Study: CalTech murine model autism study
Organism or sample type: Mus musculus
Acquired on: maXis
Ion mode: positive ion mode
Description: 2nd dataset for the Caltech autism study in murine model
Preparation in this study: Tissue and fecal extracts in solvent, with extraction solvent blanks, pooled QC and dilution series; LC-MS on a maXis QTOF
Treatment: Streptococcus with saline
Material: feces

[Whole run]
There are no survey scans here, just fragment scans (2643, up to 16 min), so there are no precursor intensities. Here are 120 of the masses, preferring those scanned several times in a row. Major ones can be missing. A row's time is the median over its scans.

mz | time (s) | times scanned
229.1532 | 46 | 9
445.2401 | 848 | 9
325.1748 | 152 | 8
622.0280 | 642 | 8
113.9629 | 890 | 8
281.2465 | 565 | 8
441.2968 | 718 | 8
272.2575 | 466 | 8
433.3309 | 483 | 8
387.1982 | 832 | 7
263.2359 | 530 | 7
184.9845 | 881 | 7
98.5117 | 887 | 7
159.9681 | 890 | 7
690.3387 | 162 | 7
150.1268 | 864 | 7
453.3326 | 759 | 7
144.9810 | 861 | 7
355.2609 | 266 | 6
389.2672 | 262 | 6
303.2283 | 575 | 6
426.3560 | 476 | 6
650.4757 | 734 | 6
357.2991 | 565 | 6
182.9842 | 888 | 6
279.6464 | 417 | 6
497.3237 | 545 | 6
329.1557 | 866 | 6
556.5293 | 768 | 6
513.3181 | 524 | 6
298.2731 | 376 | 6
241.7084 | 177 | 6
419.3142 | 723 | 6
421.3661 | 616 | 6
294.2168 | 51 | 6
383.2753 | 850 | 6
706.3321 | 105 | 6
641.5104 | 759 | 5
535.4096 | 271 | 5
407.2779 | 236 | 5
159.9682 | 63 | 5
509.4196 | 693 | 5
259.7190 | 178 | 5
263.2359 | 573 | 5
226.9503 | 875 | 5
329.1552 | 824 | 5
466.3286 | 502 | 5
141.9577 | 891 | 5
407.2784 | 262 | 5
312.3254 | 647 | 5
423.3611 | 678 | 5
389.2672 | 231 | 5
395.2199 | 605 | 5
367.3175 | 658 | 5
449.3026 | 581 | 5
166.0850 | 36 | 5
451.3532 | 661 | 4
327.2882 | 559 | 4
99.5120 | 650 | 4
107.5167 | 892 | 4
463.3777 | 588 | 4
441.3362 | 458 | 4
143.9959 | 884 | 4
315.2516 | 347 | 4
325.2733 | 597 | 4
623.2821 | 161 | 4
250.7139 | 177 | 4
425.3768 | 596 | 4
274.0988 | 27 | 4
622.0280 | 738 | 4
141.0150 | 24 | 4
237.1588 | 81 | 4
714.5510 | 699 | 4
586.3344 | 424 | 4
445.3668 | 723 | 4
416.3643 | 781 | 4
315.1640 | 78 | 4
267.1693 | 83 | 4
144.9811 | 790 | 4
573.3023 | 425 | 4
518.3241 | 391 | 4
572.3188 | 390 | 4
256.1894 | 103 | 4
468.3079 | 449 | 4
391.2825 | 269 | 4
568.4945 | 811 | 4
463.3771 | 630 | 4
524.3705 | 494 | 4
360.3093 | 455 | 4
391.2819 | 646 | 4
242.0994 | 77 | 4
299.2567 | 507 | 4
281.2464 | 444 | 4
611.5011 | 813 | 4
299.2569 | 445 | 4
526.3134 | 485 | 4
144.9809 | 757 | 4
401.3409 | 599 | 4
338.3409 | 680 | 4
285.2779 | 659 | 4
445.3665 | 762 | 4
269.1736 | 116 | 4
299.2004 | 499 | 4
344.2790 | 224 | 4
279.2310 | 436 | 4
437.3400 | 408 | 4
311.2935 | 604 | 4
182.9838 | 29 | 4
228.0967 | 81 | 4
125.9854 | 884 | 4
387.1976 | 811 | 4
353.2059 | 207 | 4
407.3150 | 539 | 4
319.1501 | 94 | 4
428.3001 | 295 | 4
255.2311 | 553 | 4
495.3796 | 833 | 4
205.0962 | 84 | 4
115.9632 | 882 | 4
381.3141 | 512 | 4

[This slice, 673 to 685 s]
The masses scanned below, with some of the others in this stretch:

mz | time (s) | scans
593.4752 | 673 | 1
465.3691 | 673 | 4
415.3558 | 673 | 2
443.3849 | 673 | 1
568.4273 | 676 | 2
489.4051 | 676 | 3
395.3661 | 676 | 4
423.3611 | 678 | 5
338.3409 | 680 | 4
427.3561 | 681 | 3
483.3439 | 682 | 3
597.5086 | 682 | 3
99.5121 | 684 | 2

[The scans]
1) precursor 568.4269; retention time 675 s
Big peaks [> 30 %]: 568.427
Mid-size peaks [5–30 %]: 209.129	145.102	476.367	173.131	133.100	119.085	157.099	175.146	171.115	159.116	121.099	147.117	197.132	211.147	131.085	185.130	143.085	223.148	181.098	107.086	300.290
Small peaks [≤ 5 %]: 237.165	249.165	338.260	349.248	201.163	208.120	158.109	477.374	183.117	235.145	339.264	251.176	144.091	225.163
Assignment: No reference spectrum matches. Formula: undetermined. By mass alone: 173.131 C13H17+, 159.116 C12H15+, 147.117 C11H15+, 143.085 C11H11+, 133.100 C10H13+, 131.085 C10H11+, 119.085 C9H11+.

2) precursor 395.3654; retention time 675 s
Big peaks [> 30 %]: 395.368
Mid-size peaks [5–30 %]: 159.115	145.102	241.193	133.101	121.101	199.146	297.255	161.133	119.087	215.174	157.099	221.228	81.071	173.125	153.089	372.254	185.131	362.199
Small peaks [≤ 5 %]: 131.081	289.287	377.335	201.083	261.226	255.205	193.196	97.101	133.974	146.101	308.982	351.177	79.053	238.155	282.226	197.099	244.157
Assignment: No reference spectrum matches. Formula: undetermined. By mass alone: 133.101 C10H13+, 131.081 C5H11N2O2+, 121.101 C9H13+, 97.101 C7H13+.

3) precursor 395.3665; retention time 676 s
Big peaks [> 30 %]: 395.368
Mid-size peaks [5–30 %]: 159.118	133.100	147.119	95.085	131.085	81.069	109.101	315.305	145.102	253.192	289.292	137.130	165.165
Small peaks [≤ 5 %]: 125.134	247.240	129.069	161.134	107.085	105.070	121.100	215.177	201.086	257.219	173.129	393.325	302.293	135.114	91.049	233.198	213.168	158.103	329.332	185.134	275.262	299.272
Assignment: Ion formula probably C29H47+. A better scan would help confirm this.

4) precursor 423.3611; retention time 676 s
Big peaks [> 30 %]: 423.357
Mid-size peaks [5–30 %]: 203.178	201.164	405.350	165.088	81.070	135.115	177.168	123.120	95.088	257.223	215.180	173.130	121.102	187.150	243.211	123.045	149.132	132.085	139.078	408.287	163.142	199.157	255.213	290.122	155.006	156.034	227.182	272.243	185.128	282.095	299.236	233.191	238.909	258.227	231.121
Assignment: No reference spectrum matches. Formula: undetermined. Mass differences fit H2O to 405.350. By mass alone: 149.132 C11H17+, 135.115 C10H15+, 81.070 C6H9+.

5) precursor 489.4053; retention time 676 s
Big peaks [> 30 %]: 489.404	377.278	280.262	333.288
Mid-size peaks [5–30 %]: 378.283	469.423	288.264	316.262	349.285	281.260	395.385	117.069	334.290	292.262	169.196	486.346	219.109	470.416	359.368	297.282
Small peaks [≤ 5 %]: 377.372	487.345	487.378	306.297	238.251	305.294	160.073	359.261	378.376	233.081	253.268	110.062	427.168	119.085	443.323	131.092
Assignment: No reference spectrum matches. Ranked ion formulas (unconfirmed): C30H53N2O3+ 0.19. By mass alone: 117.069 C9H9+.

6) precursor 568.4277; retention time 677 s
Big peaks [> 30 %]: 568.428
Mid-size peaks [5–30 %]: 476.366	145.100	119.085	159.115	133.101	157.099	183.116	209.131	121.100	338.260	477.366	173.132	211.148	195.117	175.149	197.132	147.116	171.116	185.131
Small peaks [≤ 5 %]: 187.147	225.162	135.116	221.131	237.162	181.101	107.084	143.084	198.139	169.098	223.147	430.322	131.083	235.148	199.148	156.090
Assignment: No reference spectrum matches. Formula: undetermined. Mass differences fit C3H9NO2 to 477.366. By mass alone: 173.132 C13H17+, 171.116 C13H15+, 159.115 C12H15+, 147.116 C11H15+, 145.100 C11H13+, 143.084 C11H11+, 135.116 C10H15+, 133.101 C10H13+, 121.100 C9H13+, 119.085 C9H11+.

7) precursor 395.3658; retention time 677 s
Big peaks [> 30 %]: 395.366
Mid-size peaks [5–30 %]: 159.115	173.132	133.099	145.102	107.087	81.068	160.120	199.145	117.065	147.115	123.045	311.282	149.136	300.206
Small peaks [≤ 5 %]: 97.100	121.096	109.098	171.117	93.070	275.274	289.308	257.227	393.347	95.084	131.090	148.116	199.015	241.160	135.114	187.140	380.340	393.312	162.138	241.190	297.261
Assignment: Ion formula probably C29H47+. A better scan would help confirm this.

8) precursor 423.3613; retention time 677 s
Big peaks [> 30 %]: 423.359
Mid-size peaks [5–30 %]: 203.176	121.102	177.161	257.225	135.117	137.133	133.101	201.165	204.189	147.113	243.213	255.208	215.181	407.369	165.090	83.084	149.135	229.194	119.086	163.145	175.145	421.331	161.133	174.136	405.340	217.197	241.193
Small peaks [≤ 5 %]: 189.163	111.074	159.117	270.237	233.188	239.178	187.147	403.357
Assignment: Ion formula probably C30H47O+.

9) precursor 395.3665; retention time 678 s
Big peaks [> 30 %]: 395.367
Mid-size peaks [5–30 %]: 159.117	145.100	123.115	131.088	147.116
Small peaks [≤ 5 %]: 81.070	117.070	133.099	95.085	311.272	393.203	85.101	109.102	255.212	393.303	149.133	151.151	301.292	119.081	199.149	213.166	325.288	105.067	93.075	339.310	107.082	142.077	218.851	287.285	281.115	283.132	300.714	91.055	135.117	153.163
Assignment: Ion formula probably C29H47+. A better scan would help confirm this.

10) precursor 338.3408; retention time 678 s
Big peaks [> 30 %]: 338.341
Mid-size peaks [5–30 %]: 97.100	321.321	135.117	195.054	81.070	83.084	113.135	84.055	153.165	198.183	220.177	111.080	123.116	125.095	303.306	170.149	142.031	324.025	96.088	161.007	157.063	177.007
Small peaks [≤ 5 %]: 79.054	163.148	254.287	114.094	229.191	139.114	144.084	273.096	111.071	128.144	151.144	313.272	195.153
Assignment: Tentatively the lipid FA 22:1 amide (C22H43NO, [M+H]+).

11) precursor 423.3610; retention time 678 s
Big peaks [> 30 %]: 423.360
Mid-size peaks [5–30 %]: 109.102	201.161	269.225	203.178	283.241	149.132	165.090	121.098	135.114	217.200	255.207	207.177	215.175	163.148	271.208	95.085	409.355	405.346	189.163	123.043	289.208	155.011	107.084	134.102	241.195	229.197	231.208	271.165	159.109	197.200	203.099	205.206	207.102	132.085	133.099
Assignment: Composition C30H47O+; not identified further.

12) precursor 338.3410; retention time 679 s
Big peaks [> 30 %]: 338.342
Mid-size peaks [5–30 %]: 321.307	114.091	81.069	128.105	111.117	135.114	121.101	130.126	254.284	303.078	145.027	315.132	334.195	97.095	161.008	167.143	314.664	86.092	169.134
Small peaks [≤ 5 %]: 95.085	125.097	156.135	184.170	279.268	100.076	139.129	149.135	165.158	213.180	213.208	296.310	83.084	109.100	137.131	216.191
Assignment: Ion formula probably C22H44NO+.

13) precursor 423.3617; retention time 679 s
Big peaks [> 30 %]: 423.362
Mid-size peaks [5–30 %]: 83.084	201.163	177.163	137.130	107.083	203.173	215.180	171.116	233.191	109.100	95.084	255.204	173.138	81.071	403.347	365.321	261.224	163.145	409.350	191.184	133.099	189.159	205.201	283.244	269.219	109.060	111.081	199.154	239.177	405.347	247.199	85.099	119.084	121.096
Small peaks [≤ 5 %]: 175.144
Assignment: Composition C30H47O+; not identified further.

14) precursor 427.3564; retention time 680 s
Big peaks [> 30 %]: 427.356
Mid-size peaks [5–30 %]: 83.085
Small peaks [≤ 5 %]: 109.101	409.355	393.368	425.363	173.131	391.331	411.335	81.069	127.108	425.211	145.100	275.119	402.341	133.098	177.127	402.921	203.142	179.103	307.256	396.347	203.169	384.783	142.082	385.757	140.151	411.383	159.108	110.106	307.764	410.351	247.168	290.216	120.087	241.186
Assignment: Ion formula probably C29H47O2+.

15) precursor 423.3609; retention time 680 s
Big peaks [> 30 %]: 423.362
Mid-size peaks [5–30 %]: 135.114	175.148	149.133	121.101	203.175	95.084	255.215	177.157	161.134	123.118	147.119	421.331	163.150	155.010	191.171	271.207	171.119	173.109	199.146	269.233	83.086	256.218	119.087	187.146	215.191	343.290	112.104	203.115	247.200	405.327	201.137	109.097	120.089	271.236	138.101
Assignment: Ion formula probably C30H47O+.

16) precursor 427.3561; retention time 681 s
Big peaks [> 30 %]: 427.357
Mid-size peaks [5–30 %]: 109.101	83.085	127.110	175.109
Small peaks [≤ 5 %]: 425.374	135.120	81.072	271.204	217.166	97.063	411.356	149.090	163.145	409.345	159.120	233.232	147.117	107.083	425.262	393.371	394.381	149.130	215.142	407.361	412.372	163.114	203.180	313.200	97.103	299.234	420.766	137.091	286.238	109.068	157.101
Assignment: Composition C29H47O2+; not identified further.

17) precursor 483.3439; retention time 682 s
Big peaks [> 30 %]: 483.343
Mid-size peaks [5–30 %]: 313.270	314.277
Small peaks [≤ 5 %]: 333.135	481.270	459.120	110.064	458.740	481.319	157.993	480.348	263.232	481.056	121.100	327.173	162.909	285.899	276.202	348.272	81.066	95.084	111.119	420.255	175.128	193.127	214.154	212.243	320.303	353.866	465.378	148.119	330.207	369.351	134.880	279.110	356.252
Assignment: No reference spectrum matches. Formula: undetermined. By mass alone: 121.100 C9H13+, 95.084 C7H11+.

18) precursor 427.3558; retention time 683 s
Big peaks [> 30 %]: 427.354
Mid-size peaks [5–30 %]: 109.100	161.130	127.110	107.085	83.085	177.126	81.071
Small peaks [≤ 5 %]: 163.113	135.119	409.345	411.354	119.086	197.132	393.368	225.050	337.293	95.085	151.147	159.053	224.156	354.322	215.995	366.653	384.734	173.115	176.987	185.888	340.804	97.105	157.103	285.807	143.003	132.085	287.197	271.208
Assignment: Ion formula probably C29H47O2+.

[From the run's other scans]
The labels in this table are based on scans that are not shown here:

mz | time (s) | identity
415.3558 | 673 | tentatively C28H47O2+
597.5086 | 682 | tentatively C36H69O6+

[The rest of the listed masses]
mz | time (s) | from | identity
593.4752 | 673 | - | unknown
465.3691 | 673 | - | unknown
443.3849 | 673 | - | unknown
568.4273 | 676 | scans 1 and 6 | unknown
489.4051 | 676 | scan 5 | unknown
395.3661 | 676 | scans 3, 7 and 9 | tentatively C29H47+
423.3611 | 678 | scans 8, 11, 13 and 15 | tentatively C30H47O+
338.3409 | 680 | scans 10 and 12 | tentatively FA 22:1 amide, C22H43NO [M+H]+, usually a lab contaminant
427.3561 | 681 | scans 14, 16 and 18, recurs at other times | tentatively C29H47O2+ (perhaps background, or a peak's tail)
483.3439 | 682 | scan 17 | unknown
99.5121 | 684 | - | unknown